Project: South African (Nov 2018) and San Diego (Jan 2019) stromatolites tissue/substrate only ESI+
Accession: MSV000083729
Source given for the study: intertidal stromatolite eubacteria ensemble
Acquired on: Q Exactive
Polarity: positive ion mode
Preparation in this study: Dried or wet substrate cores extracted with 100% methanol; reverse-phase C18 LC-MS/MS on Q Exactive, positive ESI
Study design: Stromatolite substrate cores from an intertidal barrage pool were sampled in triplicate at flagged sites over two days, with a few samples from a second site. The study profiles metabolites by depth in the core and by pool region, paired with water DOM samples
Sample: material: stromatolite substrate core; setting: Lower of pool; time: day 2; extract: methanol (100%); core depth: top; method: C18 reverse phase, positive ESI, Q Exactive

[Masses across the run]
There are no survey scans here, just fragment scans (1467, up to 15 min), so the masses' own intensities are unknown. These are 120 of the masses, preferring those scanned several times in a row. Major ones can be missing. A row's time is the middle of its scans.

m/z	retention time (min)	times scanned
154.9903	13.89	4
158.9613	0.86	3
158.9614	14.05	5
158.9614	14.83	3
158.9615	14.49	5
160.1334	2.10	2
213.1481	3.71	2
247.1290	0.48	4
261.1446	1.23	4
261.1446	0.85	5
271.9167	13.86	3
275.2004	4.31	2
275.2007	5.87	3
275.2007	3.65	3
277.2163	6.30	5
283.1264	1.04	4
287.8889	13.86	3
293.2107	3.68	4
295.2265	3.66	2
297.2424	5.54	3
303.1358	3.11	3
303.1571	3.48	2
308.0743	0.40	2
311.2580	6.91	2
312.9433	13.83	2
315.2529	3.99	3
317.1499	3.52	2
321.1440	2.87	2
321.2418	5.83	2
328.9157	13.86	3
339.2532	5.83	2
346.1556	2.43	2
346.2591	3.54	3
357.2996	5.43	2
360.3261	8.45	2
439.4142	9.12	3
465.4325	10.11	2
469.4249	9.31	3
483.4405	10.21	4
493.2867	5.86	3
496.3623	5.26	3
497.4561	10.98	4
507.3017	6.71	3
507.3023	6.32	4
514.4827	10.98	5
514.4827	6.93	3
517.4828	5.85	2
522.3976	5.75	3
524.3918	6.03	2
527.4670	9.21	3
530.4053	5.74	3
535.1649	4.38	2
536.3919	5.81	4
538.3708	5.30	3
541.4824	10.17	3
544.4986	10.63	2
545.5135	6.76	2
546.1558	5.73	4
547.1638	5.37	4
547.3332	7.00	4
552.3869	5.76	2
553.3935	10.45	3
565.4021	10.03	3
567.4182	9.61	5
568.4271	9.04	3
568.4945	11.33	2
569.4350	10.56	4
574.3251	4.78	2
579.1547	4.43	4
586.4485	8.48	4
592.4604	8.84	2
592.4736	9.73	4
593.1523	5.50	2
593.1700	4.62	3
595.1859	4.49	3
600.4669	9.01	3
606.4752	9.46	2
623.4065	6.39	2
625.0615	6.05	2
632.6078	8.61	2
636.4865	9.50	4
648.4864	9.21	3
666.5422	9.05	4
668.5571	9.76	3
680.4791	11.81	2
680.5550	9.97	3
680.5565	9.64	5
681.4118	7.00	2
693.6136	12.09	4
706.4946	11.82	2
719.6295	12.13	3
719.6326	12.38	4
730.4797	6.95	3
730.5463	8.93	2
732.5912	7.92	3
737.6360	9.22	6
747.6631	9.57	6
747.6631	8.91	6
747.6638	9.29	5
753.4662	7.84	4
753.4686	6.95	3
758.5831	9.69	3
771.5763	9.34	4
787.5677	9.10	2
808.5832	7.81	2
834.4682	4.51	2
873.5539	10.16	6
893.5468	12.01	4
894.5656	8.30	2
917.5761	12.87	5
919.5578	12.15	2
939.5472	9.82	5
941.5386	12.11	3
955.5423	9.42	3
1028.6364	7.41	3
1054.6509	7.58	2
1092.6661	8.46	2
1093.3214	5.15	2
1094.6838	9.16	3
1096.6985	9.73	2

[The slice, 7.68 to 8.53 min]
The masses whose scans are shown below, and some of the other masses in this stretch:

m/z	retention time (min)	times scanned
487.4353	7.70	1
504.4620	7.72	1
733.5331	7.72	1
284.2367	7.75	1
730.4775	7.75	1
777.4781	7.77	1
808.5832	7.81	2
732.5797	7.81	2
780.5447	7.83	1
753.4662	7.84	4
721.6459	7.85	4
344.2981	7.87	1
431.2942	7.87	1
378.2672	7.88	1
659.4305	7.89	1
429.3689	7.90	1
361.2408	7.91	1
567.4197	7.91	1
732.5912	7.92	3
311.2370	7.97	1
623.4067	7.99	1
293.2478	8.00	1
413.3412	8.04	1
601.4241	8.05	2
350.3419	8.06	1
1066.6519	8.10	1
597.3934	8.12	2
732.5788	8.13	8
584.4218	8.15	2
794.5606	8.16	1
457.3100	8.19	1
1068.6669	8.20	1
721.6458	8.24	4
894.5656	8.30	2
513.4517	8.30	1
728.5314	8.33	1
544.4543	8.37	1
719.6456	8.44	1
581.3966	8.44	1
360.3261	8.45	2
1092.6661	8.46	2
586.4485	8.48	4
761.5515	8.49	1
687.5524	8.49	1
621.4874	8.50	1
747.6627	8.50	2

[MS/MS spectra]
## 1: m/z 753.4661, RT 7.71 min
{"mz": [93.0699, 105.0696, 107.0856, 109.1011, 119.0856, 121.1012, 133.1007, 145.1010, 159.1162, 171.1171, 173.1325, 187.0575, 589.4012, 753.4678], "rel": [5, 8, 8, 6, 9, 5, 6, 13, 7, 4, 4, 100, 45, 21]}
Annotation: C46H66NaO7+; most likely C46H66O7 as [M+Na]+. No structure assigned. Likely class: Prenol lipids.
Possible structures for C46H66O7 [M+Na]+ (probability):
Myxoxanthophyll, CC(C=CC=C(C)C=CC=C(C)C=CC(OC1OC(C)C(O)C(O)C1O)C(C)(C)O)=CC=CC=C(C)C=CC=C(C)C=CC1=C(C)CC(O)CC1(C)C 15%
other 85%
Fragment ions:
m/z 93.0699 C7H9+
m/z 105.0696 C8H9+
m/z 107.0856 C8H11+
m/z 109.1011 C8H13+
m/z 119.0856 C9H11+
m/z 121.1012 C9H13+
m/z 133.1007 C10H13+
m/z 145.1010 C11H13+
m/z 159.1162 C12H15+
m/z 171.1171 C13H15+
m/z 173.1325 C13H17+
m/z 187.0575 C6H12NaO5+
m/z 589.4012 C40H54NaO2+
m/z 753.4678 precursor

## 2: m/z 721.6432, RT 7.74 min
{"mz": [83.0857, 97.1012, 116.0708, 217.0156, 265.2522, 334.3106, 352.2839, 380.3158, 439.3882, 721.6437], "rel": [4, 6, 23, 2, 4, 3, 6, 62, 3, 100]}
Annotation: By mass alone: 116.0708 C5H10NO2+, 97.1012 C7H13+, 83.0857 C6H11+. Formula candidates: C44H85N2O5+, score 0.16.

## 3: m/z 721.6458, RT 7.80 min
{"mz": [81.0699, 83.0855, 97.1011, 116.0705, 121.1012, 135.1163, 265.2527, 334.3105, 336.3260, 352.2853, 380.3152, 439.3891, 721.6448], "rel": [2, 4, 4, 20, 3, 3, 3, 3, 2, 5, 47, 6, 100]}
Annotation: Formula candidates: C44H85N2O5+, score 0.67. Assuming C44H85N2O5+: assigned ions: 439.3891 C26H51N2O3+, 380.3152 C23H42NO3+, 352.2853 C21H38NO3+, 336.3260 C22H42NO+, 334.3105 C22H40NO+, 265.2527 C18H33O+, 135.1163 C10H15+, 121.1012 C9H13+, 116.0705 C5H10NO2+, 97.1011 C7H13+, 83.0855 C6H11+, 81.0699 C6H9+.

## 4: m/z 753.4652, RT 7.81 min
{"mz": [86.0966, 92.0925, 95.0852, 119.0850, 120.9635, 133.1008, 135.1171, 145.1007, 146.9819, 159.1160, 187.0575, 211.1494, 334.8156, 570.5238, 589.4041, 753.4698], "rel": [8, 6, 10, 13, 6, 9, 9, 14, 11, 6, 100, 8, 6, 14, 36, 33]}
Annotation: By mass alone: 145.1007 C11H13+, 135.1171 C10H15+, 133.1008 C10H13+, 119.0850 C9H11+, 95.0852 C7H11+, 86.0966 C5H12N+.

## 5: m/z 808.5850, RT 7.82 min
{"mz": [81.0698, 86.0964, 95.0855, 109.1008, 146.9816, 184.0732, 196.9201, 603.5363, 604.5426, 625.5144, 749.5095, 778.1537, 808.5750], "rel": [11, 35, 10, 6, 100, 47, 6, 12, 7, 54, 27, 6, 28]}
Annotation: C44H84NNaO8P+; most likely C44H84NO8P as [M+Na]+. No structure assigned. Likely class: Glycerophospholipids.
Fragment ions:
m/z 81.0698 C6H9+
m/z 86.0964 C5H12N+
m/z 95.0855 C7H11+
m/z 109.1008 C8H13+
m/z 146.9816 C2H5NaO4P+
m/z 603.5363 C39H71O4+
m/z 749.5095 C41H75NaO8P+ (C3H9N lost)
m/z 808.5750 precursor

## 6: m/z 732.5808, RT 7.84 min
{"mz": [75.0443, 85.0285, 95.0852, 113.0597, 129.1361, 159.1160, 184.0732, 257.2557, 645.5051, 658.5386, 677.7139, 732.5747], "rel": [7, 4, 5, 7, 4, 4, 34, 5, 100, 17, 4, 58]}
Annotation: By mass alone: 113.0597 C6H9O2+, 75.0443 C3H7O2+.

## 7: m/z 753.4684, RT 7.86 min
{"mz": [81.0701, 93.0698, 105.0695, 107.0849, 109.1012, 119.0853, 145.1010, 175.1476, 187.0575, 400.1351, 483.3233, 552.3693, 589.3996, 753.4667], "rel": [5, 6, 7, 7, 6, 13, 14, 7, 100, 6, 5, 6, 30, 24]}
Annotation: Ion formula probably C46H66NaO7+.
Possible structures for C46H66O7 [M+Na]+ (probability):
Myxoxanthophyll, CC(C=CC=C(C)C=CC=C(C)C=CC(OC1OC(C)C(O)C(O)C1O)C(C)(C)O)=CC=CC=C(C)C=CC=C(C)C=CC1=C(C)CC(O)CC1(C)C 15%
other 85%
Fragment ions:
m/z 81.0701 C6H9+
m/z 93.0698 C7H9+
m/z 105.0695 C8H9+
m/z 107.0849 C8H11+
m/z 109.1012 C8H13+
m/z 119.0853 C9H11+
m/z 145.1010 C11H13+
m/z 175.1476 C13H19+
m/z 187.0575 C6H12NaO5+
m/z 483.3233 C32H44NaO2+
m/z 589.3996 C40H54NaO2+
m/z 753.4667 precursor

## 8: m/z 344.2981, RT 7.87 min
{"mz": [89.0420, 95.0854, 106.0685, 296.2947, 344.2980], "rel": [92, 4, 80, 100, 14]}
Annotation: C20H42NOS+; most likely C20H41NOS as [M+H]+. No structure assigned. Likely class: Fatty Acyls.
Possible structures for C20H41NOS [M+H]+ (probability):
CCCCCCCCCCCCCCCC(=O)NCCCSC (in silico) 20%
other 80%
Fragment ions:
m/z 89.0420 C4H9S+
m/z 95.0854 C7H11+
m/z 106.0685 C4H12NS+
m/z 296.2947 C19H38NO+ (CH4S lost)
m/z 344.2980 precursor

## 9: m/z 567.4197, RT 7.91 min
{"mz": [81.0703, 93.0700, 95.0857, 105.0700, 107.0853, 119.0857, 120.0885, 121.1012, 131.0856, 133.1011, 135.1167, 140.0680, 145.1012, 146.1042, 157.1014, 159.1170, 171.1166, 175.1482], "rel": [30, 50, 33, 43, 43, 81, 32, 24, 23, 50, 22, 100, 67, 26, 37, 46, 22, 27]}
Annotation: Composition C40H55O2+; not identified further. Likely class: Prenol lipids.
Fragment ions:
m/z 81.0703 C6H9+
m/z 93.0700 C7H9+
m/z 95.0857 C7H11+
m/z 105.0700 C8H9+
m/z 107.0853 C8H11+
m/z 119.0857 C9H11+
m/z 121.1012 C9H13+
m/z 131.0856 C10H11+
m/z 133.1011 C10H13+
m/z 135.1167 C10H15+
m/z 145.1012 C11H13+
m/z 157.1014 C12H13+
m/z 159.1170 C12H15+
m/z 171.1166 C13H15+
m/z 175.1482 C13H19+

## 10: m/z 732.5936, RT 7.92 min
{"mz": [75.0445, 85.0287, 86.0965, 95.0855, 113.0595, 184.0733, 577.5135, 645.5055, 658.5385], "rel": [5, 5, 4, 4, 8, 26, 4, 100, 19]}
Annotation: By mass alone: 113.0595 C6H9O2+, 85.0287 C4H5O2+, 75.0445 C3H7O2+.

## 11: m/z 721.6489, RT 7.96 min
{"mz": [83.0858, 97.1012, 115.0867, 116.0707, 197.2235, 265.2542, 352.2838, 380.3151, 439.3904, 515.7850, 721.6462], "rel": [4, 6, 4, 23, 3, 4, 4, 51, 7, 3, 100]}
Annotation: By mass alone: 116.0707 C5H10NO2+, 115.0867 C5H11N2O+, 97.1012 C7H13+, 83.0858 C6H11+.

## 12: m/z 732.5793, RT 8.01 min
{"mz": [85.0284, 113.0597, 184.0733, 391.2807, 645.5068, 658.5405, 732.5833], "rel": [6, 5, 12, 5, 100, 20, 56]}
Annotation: By mass alone: 85.0284 C4H5O2+. Formula candidates: C44H78NO7+, score 0.11.

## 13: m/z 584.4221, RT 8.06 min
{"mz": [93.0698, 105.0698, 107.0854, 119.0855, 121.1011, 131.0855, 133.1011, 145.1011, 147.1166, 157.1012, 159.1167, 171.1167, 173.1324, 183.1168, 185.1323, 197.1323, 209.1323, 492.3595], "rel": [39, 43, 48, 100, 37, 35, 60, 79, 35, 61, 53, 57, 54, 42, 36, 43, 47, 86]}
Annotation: By mass alone: 173.1324 C13H17+, 171.1167 C13H15+, 159.1167 C12H15+, 157.1012 C12H13+, 147.1166 C11H15+, 145.1011 C11H13+, 133.1011 C10H13+, 131.0855 C10H11+, 121.1011 C9H13+, 119.0855 C9H11+, 107.0854 C8H11+, 105.0698 C8H9+, 93.0698 C7H9+. Formula candidates: C36H59NO3P+, score 0.14.

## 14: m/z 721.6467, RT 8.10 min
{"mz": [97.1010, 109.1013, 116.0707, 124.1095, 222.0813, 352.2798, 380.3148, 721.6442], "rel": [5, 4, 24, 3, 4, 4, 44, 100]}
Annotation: By mass alone: 116.0707 C5H10NO2+, 109.1013 C8H13+, 97.1010 C7H13+. Formula candidates: C44H85N2O5+, score 0.21.

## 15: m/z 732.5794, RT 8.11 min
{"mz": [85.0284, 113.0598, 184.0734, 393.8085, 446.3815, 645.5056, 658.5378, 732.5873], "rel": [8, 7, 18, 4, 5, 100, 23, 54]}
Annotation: By mass alone: 113.0598 C6H9O2+, 85.0284 C4H5O2+.

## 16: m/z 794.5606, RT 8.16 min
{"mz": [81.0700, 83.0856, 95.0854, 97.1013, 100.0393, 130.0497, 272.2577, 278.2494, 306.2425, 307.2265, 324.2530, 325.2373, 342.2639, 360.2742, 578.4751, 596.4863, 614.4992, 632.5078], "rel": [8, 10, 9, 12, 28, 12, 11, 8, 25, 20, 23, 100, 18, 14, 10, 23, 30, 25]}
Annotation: Losses from the precursor: C6H10O5 to 632.5078. By mass alone: 130.0497 C5H8NO3+, 100.0393 C4H6NO2+, 97.1013 C7H13+, 95.0854 C7H11+, 83.0856 C6H11+, 81.0700 C6H9+.

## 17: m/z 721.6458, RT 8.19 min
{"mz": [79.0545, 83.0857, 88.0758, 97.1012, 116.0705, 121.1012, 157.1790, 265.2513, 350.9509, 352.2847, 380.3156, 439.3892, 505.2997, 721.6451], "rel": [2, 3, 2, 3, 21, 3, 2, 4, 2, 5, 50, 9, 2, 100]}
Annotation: Formula candidates: C44H85N2O5+, score 0.75. Assuming C44H85N2O5+: peaks explained: 439.3892 C26H51N2O3+, 380.3156 C23H42NO3+, 352.2847 C21H38NO3+, 121.1012 C9H13+, 116.0705 C5H10NO2+, 97.1012 C7H13+, 88.0758 C4H10NO+, 83.0857 C6H11+, 79.0545 C6H7+.

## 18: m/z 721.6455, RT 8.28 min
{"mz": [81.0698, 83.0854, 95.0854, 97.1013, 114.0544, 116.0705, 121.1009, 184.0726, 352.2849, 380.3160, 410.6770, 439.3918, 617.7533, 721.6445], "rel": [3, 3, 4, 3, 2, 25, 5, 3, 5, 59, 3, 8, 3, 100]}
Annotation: Formula candidates: C44H85N2O5+, score 0.78. Assuming C44H85N2O5+: fragments: 380.3160 C23H42NO3+, 352.2849 C21H38NO3+, 121.1009 C9H13+, 116.0705 C5H10NO2+, 114.0544 C5H8NO2+, 97.1013 C7H13+, 95.0854 C7H11+, 83.0854 C6H11+, 81.0698 C6H9+.

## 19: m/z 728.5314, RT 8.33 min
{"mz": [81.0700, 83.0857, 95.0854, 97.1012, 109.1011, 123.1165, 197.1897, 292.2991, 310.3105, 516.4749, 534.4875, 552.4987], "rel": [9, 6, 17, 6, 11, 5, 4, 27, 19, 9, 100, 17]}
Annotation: Ion formula probably C40H74NO10+.
Fragment ions:
m/z 81.0700 C6H9+
m/z 83.0857 C6H11+
m/z 95.0854 C7H11+
m/z 97.1012 C7H13+
m/z 109.1011 C8H13+
m/z 123.1165 C9H15+
m/z 197.1897 C13H25O+
m/z 292.2991 C20H38N+
m/z 310.3105 C20H40NO+
m/z 534.4875 C34H64NO3+
m/z 552.4987 C34H66NO4+

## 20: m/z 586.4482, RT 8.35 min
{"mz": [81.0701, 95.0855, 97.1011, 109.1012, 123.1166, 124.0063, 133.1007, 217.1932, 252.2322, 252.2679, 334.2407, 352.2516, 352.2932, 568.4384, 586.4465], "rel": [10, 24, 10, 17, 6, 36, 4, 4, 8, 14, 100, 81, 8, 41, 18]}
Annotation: C33H64NO5S+; most likely C33H63NO5S as [M+H]+. No structure assigned. Likely class: Fatty Acyls.
Fragment ions:
m/z 81.0701 C6H9+
m/z 95.0855 C7H11+
m/z 97.1011 C7H13+
m/z 109.1012 C8H13+
m/z 123.1166 C9H15+
m/z 124.0063 C2H6NO3S+
m/z 133.1007 C10H13+
m/z 252.2322 C16H30NO+
m/z 252.2679 C17H34N+
m/z 334.2407 C17H36NO3S+
m/z 352.2516 C17H38NO4S+
m/z 568.4384 C33H62NO4S+ (H2O lost)
m/z 586.4465 precursor

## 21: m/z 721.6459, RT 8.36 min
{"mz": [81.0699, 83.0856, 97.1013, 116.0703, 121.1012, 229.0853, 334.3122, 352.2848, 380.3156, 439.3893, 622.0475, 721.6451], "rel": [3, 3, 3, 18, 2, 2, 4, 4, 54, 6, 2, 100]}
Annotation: Formula candidates: C44H85N2O5+, score 0.73. Assuming C44H85N2O5+: fragments: 439.3893 C26H51N2O3+, 380.3156 C23H42NO3+, 352.2848 C21H38NO3+, 229.0853 C14H13O3+, 121.1012 C9H13+, 116.0703 C5H10NO2+, 97.1013 C7H13+, 83.0856 C6H11+, 81.0699 C6H9+.

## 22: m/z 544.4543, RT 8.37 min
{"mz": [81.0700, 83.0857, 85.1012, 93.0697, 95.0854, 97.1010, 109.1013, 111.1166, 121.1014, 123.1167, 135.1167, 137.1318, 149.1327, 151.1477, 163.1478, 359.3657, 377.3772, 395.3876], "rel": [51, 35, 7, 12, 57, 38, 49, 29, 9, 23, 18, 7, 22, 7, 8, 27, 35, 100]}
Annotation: By mass alone: 163.1478 C12H19+, 151.1477 C11H19+, 149.1327 C11H17+, 135.1167 C10H15+, 123.1167 C9H15+, 121.1014 C9H13+, 111.1166 C8H15+, 109.1013 C8H13+, 97.1010 C7H13+, 95.0854 C7H11+, 93.0697 C7H9+, 85.1012 C6H13+, 83.0857 C6H11+, 81.0700 C6H9+.

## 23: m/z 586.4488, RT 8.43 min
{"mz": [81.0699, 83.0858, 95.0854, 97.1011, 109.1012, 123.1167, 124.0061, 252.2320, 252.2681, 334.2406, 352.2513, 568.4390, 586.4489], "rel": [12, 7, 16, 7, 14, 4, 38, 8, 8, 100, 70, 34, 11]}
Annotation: C33H64NO5S+; most likely C33H63NO5S as [M+H]+. No structure assigned.
Fragment ions:
m/z 81.0699 C6H9+
m/z 83.0858 C6H11+
m/z 95.0854 C7H11+
m/z 97.1011 C7H13+
m/z 109.1012 C8H13+
m/z 123.1167 C9H15+
m/z 124.0061 C2H6NO3S+
m/z 252.2320 C16H30NO+
m/z 252.2681 C17H34N+
m/z 334.2406 C17H36NO3S+
m/z 352.2513 C17H38NO4S+
m/z 568.4390 C33H62NO4S+ (H2O lost)
m/z 586.4489 precursor

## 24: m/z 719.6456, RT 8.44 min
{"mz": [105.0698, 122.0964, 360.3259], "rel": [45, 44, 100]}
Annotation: C48H83N2O2+; most likely C24H41NO as [2M+H]+. No structure assigned. Likely class: Fatty Acyls. Another ion of the same compound would help confirm this.
Fragment ions:
m/z 105.0698 C8H9+
m/z 122.0964 C8H12N+
m/z 360.3259 C24H42NO+

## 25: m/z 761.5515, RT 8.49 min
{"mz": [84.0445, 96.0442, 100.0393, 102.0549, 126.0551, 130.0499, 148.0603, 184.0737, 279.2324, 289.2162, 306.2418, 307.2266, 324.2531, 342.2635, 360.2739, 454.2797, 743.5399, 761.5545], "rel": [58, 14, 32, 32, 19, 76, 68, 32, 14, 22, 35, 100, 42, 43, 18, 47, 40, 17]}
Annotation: Losses from the precursor: H2O to 743.5399. By mass alone: 148.0603 C5H10NO4+, 130.0499 C5H8NO3+, 126.0551 C6H8NO2+, 102.0549 C4H8NO2+, 100.0393 C4H6NO2+, 96.0442 C5H6NO+, 84.0445 C4H6NO+.

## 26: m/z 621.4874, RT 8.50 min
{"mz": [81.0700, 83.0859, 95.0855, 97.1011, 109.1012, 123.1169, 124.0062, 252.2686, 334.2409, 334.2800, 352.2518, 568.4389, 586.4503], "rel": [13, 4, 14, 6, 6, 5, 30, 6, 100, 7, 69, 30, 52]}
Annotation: [M+NH4]+ of C33H65NO6S; a weak lead is CCCCCCCCC=CCCCCC(O)C(=O)NC(CS(=O)(=O)O)C(O)CCCCCCCCCCCCCC or something close to it. Likely class: Fatty Acyls.
Fragment ions:
m/z 81.0700 C6H9+
m/z 83.0859 C6H11+
m/z 95.0855 C7H11+
m/z 97.1011 C7H13+
m/z 109.1012 C8H13+
m/z 123.1169 C9H15+
m/z 124.0062 C2H6NO3S+
m/z 252.2686 C17H34N+
m/z 334.2409 C17H36NO3S+
m/z 352.2518 C17H38NO4S+
m/z 568.4389 C33H62NO4S+ (2 H2O + NH3 lost)
m/z 586.4503 C33H64NO5S+ (H2O + NH3 lost)

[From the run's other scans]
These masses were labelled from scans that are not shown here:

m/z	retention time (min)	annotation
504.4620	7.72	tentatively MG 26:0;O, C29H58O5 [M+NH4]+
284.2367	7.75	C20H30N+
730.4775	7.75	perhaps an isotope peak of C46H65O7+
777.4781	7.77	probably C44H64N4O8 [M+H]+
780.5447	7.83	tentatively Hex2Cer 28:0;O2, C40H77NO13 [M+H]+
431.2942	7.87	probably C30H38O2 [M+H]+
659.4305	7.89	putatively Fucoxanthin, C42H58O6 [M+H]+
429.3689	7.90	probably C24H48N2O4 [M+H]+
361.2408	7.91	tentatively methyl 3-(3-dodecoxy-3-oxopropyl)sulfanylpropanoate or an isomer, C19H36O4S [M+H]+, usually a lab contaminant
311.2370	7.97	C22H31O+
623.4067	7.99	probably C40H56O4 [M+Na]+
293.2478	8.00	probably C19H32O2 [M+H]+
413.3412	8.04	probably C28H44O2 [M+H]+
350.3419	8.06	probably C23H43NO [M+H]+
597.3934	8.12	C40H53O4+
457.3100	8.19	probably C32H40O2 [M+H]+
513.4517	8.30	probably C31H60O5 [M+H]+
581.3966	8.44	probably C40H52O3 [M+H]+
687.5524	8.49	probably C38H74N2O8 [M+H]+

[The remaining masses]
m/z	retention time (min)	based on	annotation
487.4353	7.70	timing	probably [M+H]+ of the molecule that gives 504.4620 (tentatively MG 26:0;O)
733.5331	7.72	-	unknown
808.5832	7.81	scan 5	probably C44H84NO8P [M+Na]+
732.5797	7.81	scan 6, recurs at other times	unknown (perhaps background, or a peak's tail)
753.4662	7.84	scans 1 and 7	probably C46H66O7 [M+Na]+
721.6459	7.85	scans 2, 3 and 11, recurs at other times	unknown (perhaps background, or a peak's tail)
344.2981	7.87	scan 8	probably C20H41NOS [M+H]+
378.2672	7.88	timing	probably [M+NH4]+ of the molecule that gives 361.2408 (C19H36O4S), usually a lab contaminant
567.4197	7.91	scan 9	C40H55O2+
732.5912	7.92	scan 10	unknown
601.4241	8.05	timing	probably [M+H]+ of the molecule that gives 623.4067 (C40H56O4)
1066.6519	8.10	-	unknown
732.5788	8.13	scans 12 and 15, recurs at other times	unknown (perhaps background, or a peak's tail)
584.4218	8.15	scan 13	unknown
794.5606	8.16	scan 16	unknown
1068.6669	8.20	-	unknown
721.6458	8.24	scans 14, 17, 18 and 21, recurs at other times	unknown (perhaps background, or a peak's tail)
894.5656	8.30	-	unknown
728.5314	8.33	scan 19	tentatively C40H74NO10+
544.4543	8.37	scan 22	unknown
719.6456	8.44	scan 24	probably C24H41NO [2M+H]+
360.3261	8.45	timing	probably [M+H]+ of the molecule that gives 719.6456 (C24H41NO)
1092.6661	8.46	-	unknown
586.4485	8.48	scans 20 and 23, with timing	probably [M+H-H2O]+ of the molecule that gives 621.4874 (C33H65NO6S)
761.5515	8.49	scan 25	unknown
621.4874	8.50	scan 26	tentatively CCCCCCCCC=CCCCCC(O)C(=O)NC(CS(=O)(=O)O)C(O)CCCCCCCCCCCCCC or an isomer, C33H65NO6S [M+NH4]+
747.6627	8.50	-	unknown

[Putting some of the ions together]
- At 7.72 min, 2 masses probably come from one molecule, tentatively MG 26:0;O (C29H58O5): 504.4620 [M+NH4]+ and 487.4353 [M+H]+.
- At 7.91 min, 2 masses probably come from one molecule, tentatively methyl 3-(3-dodecoxy-3-oxopropyl)sulfanylpropanoate or an isomer (C19H36O4S), usually a lab contaminant: 361.2408 [M+H]+ and 378.2672 [M+NH4]+.
- At 7.99 min, 2 masses probably come from one molecule, C40H56O4: 623.4067 [M+Na]+ and 601.4241 [M+H]+.
- At 8.44 min, 2 masses probably come from one molecule, C24H41NO: 719.6456 [2M+H]+ and 360.3261 [M+H]+.
- At 8.50 min, 2 masses probably come from one molecule, tentatively CCCCCCCCC=CCCCCC(O)C(=O)NC(CS(=O)(=O)O)C(O)CCCCCCCCCCCCCC or an isomer (C33H65NO6S): 621.4874 [M+NH4]+ and 586.4485 [M+H-H2O]+.